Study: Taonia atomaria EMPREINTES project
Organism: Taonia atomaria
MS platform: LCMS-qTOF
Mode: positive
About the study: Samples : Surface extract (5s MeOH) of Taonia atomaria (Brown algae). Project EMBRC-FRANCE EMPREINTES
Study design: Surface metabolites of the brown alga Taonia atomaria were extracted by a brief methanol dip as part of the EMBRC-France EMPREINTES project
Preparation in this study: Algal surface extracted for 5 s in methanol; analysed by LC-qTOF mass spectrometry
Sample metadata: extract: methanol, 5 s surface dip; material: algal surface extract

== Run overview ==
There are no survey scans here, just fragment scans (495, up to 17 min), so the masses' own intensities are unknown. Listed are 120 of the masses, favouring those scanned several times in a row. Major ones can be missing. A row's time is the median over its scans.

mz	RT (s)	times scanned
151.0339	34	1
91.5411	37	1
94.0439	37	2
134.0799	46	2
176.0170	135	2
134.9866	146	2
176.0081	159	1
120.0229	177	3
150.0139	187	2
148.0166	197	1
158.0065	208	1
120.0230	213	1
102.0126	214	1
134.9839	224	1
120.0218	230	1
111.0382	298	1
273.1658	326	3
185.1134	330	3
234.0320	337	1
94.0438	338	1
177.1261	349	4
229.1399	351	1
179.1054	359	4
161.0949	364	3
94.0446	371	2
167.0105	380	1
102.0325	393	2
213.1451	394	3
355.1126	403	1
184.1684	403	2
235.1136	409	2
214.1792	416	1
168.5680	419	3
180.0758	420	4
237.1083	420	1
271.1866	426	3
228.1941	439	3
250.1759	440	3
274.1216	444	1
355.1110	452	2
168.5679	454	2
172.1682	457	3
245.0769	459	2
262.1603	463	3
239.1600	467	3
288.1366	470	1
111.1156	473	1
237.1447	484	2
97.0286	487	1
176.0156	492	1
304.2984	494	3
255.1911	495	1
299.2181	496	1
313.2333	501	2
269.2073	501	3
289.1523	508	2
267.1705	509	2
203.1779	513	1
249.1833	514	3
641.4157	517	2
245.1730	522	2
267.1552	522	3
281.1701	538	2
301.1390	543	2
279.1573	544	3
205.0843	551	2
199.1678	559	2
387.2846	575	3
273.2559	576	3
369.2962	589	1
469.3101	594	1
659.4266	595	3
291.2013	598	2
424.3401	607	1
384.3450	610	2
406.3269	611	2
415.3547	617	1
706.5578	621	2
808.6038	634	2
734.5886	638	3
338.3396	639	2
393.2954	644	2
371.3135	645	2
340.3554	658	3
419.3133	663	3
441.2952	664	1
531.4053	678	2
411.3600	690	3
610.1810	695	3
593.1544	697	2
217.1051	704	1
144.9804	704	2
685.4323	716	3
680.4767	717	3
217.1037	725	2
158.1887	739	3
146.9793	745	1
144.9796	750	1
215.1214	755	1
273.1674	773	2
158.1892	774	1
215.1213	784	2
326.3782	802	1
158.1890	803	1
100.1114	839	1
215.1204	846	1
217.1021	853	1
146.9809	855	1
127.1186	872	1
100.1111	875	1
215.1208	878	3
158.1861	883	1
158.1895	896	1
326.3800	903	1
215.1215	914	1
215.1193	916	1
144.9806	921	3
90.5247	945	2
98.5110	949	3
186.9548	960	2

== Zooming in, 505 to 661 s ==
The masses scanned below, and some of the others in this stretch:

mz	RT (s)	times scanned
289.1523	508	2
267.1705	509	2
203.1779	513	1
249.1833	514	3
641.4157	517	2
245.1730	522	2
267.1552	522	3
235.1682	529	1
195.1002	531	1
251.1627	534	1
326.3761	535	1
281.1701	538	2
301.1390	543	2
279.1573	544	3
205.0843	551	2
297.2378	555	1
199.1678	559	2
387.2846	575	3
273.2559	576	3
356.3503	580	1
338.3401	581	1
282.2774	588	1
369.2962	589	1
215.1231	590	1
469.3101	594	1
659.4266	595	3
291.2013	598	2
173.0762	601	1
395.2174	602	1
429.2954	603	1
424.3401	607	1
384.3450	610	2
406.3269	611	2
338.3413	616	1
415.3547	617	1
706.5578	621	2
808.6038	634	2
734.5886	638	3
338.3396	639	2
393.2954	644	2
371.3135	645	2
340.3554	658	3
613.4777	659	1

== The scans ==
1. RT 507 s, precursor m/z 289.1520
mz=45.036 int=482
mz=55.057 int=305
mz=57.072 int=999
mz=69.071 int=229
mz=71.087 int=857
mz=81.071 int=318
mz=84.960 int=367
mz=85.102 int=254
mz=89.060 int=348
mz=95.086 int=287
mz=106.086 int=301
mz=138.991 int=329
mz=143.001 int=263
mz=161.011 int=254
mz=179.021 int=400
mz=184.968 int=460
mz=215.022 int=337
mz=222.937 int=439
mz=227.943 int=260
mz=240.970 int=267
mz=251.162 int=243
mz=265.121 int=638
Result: Composition C12H27NaO4P+; not identified further. This ion alone may not settle the call. Much of the strong signal is not assigned to this ion.

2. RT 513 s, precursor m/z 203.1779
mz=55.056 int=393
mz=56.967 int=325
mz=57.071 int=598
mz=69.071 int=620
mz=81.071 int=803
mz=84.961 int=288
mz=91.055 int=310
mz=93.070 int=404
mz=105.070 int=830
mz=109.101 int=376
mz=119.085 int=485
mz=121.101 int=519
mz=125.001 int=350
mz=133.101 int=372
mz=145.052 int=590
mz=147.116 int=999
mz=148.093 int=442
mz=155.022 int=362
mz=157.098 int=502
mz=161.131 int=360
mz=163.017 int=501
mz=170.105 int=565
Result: Composition C15H23+; not identified further. Much of the strong signal is not assigned to this ion.

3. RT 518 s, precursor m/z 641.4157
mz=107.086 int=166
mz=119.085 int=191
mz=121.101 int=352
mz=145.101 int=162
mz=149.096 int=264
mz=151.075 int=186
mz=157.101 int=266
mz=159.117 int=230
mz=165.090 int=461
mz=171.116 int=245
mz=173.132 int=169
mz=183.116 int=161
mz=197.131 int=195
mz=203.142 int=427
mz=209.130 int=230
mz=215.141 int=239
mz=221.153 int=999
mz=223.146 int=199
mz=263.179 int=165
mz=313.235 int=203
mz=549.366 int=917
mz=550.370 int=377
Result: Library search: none. No formula scored well. Small ions: 159.117 C12H15+, 119.085 C9H11+, 107.086 C8H11+.

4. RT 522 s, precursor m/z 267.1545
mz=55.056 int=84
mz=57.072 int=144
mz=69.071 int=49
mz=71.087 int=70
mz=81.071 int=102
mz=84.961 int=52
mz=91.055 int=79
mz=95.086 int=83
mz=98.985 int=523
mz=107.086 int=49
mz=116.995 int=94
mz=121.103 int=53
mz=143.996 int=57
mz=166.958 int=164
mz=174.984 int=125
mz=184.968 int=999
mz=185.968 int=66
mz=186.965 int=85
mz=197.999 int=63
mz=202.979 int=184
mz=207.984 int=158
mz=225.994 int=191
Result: Composition C13H24NaO4+; not identified further. This ion alone may not settle the call. Much of the strong signal is not assigned to this ion.

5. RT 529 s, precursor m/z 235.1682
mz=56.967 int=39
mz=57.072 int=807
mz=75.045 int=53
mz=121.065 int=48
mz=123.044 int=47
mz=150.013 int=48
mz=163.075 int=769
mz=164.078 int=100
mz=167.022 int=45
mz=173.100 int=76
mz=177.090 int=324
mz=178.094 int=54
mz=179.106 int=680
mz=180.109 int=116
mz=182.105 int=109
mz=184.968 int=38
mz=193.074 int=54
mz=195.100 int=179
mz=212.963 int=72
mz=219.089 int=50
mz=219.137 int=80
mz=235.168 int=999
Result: C15H23O2+; most likely C15H22O2 as [M+H]+. No structure assigned.
Peak formulas, by exact mass:
- 235.168 C15H23O2+ (precursor)
- 219.137 C14H19O2+ (CH4 lost)
- 179.106 C11H15O2+ (C4H8 lost)
- 177.090 C11H13O2+ (C4H10 lost)
- 163.075 C10H11O2+ (C5H12 lost)
- 123.044 C7H7O2+ (C8H16 lost)
- 121.065 C8H9O+ (C7H14O lost)
- 75.045 C3H7O2+ (C12H16 lost)
Ranked candidates for C15H22O2 [M+H]+:
- 3,5-Ditert-butyl-4-hydroxybenzaldehyde, CC(C)(C)c1cc(C=O)cc(C(C)(C)C)c1O, p=14%
- 3,5-Di-tert-butylsalicylaldehyde, CC(C)(C)c1cc(C=O)c(O)c(C(C)(C)C)c1, p=11%
- 3,5-Di-tert-butylbenzoic acid, CC(C)(C)c1cc(C(=O)O)cc(C(C)(C)C)c1, p=8%
- other, p=67%

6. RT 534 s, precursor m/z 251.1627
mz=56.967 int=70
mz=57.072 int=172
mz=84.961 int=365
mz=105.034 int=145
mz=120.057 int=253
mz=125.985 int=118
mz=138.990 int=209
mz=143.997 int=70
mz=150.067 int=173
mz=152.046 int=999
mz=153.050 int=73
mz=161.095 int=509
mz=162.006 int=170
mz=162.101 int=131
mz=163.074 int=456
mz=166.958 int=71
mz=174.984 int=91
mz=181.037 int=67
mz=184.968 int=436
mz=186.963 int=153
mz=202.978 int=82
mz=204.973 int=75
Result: C15H23O3+; most likely C15H22O3 as [M+H]+. No structure assigned.
Peak formulas, by exact mass:
- 163.074 C10H11O2+ (C5H12O lost)
- 161.095 C11H13O+ (C4H10O2 lost)
- 105.034 C7H5O+ (C8H18O2 lost)

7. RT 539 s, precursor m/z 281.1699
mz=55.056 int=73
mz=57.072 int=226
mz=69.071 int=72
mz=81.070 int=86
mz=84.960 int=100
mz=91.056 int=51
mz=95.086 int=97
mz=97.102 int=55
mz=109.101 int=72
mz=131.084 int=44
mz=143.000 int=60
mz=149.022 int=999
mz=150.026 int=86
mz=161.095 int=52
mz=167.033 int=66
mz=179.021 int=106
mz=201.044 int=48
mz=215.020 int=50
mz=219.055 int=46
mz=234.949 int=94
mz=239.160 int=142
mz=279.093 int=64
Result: Tentative composition C14H26NaO4+. This ion alone may not settle the call.

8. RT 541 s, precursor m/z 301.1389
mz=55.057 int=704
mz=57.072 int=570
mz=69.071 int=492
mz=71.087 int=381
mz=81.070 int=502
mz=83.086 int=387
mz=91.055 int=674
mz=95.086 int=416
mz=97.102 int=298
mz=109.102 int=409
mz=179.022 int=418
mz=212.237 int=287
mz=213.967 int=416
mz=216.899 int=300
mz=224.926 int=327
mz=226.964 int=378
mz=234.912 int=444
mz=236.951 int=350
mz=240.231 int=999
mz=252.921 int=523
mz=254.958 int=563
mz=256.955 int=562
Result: Tentative composition C16H22NaO4+. This scan alone may not settle the call. Much of the strong signal is not assigned to this ion.

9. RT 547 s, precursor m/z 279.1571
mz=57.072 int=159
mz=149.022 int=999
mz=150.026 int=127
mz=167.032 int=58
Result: Tentatively Dibutyl phthalate, CCCCOC(=O)c1ccccc1C(=O)OCCCC or a related isomer (C16H22O4, [M+H]+).
Peak formulas, by exact mass:
- 149.022 C8H5O3+ (C8H18O lost)

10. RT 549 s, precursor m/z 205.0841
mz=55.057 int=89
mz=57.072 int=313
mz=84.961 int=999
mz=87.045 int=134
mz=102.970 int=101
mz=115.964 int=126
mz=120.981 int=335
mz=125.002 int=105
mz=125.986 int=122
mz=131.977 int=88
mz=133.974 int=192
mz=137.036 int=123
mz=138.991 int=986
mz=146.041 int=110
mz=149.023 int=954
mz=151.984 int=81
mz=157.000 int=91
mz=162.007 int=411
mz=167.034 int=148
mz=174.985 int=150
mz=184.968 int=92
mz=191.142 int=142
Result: Tentative composition C12H13O3+. Much of the strong signal is not assigned to this ion.

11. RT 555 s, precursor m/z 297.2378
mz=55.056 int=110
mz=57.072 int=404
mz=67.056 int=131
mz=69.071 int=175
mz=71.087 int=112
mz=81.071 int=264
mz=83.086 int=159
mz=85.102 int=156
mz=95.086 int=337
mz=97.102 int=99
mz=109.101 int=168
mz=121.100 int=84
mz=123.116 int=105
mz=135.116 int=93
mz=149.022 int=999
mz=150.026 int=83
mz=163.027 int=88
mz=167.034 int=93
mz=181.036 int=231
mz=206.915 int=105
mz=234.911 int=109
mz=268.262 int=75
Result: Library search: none. No formula scored well. Small ions: 109.101 C8H13+, 97.102 C7H13+, 95.086 C7H11+, 85.102 C6H13+, 83.086 C6H11+, 81.071 C6H9+, 69.071 C5H9+.

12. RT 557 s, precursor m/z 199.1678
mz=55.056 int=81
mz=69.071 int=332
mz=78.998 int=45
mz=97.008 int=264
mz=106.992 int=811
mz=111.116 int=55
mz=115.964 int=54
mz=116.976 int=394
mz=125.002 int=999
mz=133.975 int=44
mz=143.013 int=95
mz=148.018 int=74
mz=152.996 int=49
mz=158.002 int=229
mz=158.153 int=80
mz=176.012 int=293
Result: C12H23O2+; most likely C12H22O2 as [M+H]+. No structure assigned. Much of the strong signal is not assigned to this ion.

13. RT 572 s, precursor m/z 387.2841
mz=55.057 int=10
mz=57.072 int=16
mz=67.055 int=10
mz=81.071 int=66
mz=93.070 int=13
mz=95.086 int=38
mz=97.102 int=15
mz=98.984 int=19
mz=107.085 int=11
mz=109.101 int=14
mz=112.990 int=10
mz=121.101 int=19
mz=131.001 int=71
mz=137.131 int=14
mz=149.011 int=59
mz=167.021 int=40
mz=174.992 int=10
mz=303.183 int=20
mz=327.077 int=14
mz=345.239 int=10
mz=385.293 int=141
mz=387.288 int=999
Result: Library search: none. No formula scored well. Small ions: 109.101 C8H13+, 107.085 C8H11+, 97.102 C7H13+, 95.086 C7H11+, 93.070 C7H9+, 81.071 C6H9+, 67.055 C5H7+.

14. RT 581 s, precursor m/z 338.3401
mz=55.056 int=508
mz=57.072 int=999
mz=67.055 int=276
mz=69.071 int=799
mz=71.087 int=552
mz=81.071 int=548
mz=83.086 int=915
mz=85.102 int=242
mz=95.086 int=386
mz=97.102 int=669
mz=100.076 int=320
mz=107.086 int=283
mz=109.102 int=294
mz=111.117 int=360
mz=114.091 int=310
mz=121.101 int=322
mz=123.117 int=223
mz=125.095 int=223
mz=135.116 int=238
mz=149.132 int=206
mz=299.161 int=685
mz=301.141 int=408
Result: Composition C22H44NO+; not identified further.
Peak formulas, by exact mass:
- 149.132 C11H17+
- 135.116 C10H15+
- 125.095 C8H13O+
- 123.117 C9H15+
- 121.101 C9H13+
- 114.091 C6H12NO+
- 111.117 C8H15+
- 109.102 C8H13+
- 107.086 C8H11+
- 100.076 C5H10NO+
- 97.102 C7H13+
- 95.086 C7H11+
- 85.102 C6H13+
- 83.086 C6H11+
- 81.071 C6H9+
- 67.055 C5H7+

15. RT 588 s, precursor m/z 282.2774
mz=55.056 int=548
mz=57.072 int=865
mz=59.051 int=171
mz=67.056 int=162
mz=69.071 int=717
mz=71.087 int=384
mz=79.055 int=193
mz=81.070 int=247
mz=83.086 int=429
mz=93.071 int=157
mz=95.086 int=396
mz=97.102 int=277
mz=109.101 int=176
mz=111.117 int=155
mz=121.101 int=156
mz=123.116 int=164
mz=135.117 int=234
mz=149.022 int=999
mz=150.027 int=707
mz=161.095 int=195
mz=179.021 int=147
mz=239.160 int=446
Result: Composition C18H36NO+; not identified further. Much of the strong signal is not assigned to this ion.

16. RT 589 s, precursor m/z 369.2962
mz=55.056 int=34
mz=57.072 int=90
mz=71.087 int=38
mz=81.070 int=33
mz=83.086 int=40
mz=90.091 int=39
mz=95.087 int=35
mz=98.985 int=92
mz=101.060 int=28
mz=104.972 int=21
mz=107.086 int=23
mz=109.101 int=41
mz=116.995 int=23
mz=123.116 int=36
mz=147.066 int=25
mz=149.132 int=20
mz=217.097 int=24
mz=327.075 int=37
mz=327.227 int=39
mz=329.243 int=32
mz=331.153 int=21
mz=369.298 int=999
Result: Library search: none. No formula scored well. Small ions: 107.086 C8H11+, 90.091 C4H12NO+, 83.086 C6H11+, 81.070 C6H9+, 55.056 C4H7+.

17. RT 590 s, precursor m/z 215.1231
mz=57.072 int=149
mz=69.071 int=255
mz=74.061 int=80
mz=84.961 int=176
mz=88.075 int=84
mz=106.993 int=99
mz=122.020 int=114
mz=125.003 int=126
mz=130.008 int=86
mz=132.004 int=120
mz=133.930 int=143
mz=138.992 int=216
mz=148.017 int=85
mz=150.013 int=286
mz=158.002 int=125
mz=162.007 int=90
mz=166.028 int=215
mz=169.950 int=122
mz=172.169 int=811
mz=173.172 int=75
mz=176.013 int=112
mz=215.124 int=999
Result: Tentative composition C9H20NaO4+. Much of the strong signal is not assigned to this ion.

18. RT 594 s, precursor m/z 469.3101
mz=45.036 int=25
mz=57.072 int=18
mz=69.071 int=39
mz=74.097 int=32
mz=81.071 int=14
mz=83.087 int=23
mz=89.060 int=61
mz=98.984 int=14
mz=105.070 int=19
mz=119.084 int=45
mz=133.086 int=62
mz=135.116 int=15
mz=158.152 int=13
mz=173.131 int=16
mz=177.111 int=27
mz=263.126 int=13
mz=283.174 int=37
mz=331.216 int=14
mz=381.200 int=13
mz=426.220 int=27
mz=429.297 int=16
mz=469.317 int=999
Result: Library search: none. No formula scored well. Small ions: 105.070 C8H9+, 89.060 C4H9O2+, 83.087 C6H11+, 81.071 C6H9+, 74.097 C4H12N+, 69.071 C5H9+.

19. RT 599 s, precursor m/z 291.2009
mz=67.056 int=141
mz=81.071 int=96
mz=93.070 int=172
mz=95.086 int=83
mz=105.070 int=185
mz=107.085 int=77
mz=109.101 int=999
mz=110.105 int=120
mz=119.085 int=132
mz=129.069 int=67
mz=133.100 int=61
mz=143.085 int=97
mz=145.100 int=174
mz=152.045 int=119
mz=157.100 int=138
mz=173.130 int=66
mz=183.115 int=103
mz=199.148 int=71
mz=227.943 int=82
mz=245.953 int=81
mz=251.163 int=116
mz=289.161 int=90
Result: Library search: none. No formula scored well. Small ions: 81.071 C6H9+.

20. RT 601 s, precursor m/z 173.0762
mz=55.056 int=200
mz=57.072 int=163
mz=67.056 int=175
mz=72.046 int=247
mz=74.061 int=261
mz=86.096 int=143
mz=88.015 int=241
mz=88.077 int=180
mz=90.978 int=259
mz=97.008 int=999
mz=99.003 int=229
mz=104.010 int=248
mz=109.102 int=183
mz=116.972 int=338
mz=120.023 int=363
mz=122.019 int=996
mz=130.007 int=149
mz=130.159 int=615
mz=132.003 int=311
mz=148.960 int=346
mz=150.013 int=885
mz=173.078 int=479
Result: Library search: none. No formula scored well. Small ions: 74.061 C3H8NO+.

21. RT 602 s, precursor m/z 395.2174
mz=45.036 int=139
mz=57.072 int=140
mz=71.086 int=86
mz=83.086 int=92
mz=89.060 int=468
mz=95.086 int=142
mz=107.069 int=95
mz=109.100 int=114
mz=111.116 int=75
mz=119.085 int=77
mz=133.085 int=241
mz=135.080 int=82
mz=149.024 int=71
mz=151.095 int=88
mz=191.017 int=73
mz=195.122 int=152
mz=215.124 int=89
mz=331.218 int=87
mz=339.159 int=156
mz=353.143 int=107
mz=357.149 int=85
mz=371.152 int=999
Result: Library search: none. No formula scored well. Mass differences fit C4H8 to 339.159. Small ions: 111.116 C8H15+, 107.069 C4H11O3+, 95.086 C7H11+, 89.060 C4H9O2+, 83.086 C6H11+, 71.086 C5H11+.

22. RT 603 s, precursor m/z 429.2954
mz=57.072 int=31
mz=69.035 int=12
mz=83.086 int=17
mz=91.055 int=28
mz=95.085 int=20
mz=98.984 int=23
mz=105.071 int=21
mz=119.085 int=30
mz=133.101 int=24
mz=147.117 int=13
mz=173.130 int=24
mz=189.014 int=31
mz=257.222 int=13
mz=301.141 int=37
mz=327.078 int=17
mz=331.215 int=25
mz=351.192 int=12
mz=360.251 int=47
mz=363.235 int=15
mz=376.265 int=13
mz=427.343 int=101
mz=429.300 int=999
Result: Composition C25H42NaO4+; not identified further. This ion alone may not settle the call.

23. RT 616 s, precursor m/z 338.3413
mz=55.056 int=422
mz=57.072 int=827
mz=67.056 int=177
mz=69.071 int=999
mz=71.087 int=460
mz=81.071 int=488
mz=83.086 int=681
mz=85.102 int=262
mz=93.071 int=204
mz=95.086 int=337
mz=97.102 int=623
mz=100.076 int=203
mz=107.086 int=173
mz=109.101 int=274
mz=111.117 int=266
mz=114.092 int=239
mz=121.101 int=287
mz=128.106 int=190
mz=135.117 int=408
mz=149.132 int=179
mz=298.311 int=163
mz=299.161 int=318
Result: Likely the lipid FA 22:1 amide (C22H43NO, [M+H]+).
Peak formulas, by exact mass:
- 298.311 C19H40NO+ (C3H4 lost)
- 149.132 C11H17+
- 135.117 C10H15+
- 128.106 C7H14NO+
- 121.101 C9H13+
- 114.092 C6H12NO+
- 111.117 C8H15+
- 109.101 C8H13+
- 107.086 C8H11+
- 100.076 C5H10NO+
- 97.102 C7H13+
- 95.086 C7H11+
- 93.071 C7H9+
- 85.102 C6H13+
- 83.086 C6H11+
- 81.071 C6H9+
- 71.087 C5H11+
- 69.071 C5H9+

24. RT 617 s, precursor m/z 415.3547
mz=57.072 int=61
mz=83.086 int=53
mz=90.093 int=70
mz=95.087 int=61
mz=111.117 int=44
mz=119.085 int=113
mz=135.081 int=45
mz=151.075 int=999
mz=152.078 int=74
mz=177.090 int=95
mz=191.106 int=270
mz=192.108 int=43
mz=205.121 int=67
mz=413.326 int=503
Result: Tentative composition C28H47O2+.
Peak formulas, by exact mass:
- 205.121 C13H17O2+
- 191.106 C12H15O2+
- 177.090 C11H13O2+
- 151.075 C9H11O2+
- 135.081 C9H11O+
- 119.085 C9H11+
- 111.117 C8H15+
- 95.087 C7H11+
- 83.086 C6H11+
Ranked candidates for C28H46O2 [M+H]+:
- dehydro-gamma-tocopherol, Cc1c(O)cc2c(c1C)OC(C)(CCCC(C)CCCC(C)CCCC(C)C)C=C2, p=14%
- CC(=CCC1=C(C)C(=O)C(C)=CC1=O)CCCC(C)CCCC(C)CCCC(C)C, p=8%
- CC(=CCC1=C(C)C(=O)C=C(C)C1=O)CCCC(C)CCCC(C)CCCC(C)C, p=8%
- CC(=CCCC1(C)CCc2cc(O)c(C)c(C)c2O1)CCCC(C)CCCC(C)C, p=8%
- CC(C)=CCCC(C)CCCC(C)CCCC1(C)CCc2cc(O)c(C)c(C)c2O1, p=6%
- other, p=56%

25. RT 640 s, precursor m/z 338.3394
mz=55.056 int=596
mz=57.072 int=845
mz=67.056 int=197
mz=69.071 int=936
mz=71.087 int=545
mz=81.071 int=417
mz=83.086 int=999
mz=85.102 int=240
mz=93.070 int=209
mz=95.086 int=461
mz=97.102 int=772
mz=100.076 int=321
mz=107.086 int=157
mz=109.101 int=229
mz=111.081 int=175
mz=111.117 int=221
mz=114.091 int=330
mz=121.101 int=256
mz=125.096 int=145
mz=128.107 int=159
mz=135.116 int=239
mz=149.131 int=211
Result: C22H44NO+; most likely C22H43NO as [M+H]+. No structure assigned.
Peak formulas, by exact mass:
- 149.131 C11H17+
- 135.116 C10H15+
- 128.107 C7H14NO+
- 125.096 C8H13O+
- 121.101 C9H13+
- 114.091 C6H12NO+
- 111.117 C8H15+
- 111.081 C7H11O+
- 109.101 C8H13+
- 107.086 C8H11+
- 100.076 C5H10NO+
- 97.102 C7H13+
- 95.086 C7H11+
- 93.070 C7H9+
- 85.102 C6H13+
- 83.086 C6H11+
- 81.071 C6H9+
- 71.087 C5H11+

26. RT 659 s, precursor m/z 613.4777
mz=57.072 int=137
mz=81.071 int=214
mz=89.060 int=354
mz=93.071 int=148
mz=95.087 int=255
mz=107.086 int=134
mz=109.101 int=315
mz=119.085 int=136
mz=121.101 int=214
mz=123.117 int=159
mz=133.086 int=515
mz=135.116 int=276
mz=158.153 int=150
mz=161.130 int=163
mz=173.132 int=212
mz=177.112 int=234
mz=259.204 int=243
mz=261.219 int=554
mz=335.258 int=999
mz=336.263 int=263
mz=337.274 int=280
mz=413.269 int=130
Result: C39H65O5+; most likely C39H64O5 as [M+H]+. No structure assigned. Class: Glycerolipids.
Peak formulas, by exact mass:
- 413.269 C26H37O4+
- 337.274 C21H37O3+
- 335.258 C21H35O3+
- 261.219 C18H29O+
- 259.204 C18H27O+
- 173.132 C13H17+
- 135.116 C10H15+
- 123.117 C9H15+
- 121.101 C9H13+
- 119.085 C9H11+
- 109.101 C8H13+
- 107.086 C8H11+
- 93.071 C7H9+
- 81.071 C6H9+

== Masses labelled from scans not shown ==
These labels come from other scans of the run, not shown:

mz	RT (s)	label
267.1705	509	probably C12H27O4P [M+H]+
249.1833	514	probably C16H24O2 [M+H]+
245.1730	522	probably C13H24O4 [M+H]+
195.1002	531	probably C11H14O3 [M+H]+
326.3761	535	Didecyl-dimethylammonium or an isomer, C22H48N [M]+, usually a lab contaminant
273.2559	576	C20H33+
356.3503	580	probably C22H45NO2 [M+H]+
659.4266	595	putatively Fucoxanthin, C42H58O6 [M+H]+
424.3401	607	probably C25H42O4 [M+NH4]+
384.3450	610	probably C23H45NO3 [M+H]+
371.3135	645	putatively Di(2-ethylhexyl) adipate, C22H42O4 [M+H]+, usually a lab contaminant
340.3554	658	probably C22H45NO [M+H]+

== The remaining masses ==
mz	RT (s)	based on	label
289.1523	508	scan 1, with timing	probably [M+Na]+ of the molecule that gives 267.1705 (C12H27O4P)
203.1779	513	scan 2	probably C15H23+ (the spectrum may be mixed)
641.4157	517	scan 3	unassigned
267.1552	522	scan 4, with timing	probably [M+Na]+ of the molecule that gives 245.1730 (C13H24O4)
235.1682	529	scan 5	probably C15H22O2 [M+H]+
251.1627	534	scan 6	probably C15H22O3 [M+H]+
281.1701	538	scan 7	tentatively C14H26NaO4+
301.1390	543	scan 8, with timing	probably [M+Na]+ of the molecule that gives 279.1573 (tentatively Dibutyl phthalate or an isomer), usually a lab contaminant
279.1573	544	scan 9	tentatively Dibutyl phthalate or an isomer, C16H22O4 [M+H]+, usually a lab contaminant
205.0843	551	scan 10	tentatively C12H13O3+ (the spectrum may be mixed)
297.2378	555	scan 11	unassigned
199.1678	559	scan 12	probably C12H22O2 [M+H]+ (the spectrum may be mixed)
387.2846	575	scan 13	unassigned
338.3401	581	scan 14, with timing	probably [M+H-H2O]+ of the molecule that gives 356.3503 (C22H45NO2)
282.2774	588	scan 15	probably C18H36NO+ (the spectrum may be mixed)
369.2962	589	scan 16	unassigned
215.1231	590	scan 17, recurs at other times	tentatively C9H20NaO4+ (the spectrum may be mixed) (perhaps background, or a peak's tail)
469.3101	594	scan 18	unassigned
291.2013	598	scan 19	unassigned
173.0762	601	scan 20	unassigned
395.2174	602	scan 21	unassigned
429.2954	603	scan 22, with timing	probably [M+Na]+ of the molecule that gives 424.3401 (C25H42O4)
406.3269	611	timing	probably [M+Na]+ of the molecule that gives 384.3450 (C23H45NO3)
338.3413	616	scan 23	likely FA 22:1 amide, C22H43NO [M+H]+, usually a lab contaminant
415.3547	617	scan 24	tentatively C28H47O2+
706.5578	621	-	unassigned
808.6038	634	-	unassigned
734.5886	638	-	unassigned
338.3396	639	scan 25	probably C22H43NO [M+H]+
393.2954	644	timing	probably [M+Na]+ of the molecule that gives 371.3135 (putatively Di(2-ethylhexyl) adipate), usually a lab contaminant
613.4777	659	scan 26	probably C39H64O5 [M+H]+

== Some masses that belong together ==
- At 509 s, 2 masses probably come from one molecule, C12H27O4P: 267.1705 [M+H]+ and 289.1523 [M+Na]+.
- At 522 s, 2 masses probably come from one molecule, C13H24O4: 245.1730 [M+H]+ and 267.1552 [M+Na]+.
- At 544 s, 2 masses probably come from one molecule, tentatively Dibutyl phthalate or an isomer (C16H22O4), usually a lab contaminant: 279.1573 [M+H]+ and 301.1390 [M+Na]+.
- At 580 s, 2 masses probably come from one molecule, C22H45NO2: 356.3503 [M+H]+ and 338.3401 [M+H-H2O]+.
- At 607 s, 2 masses probably come from one molecule, C25H42O4: 424.3401 [M+NH4]+ and 429.2954 [M+Na]+.
- At 610 s, 2 masses probably come from one molecule, C23H45NO3: 384.3450 [M+H]+ and 406.3269 [M+Na]+.
- At 645 s, 2 masses probably come from one molecule, putatively Di(2-ethylhexyl) adipate (C22H42O4), usually a lab contaminant: 371.3135 [M+H]+ and 393.2954 [M+Na]+.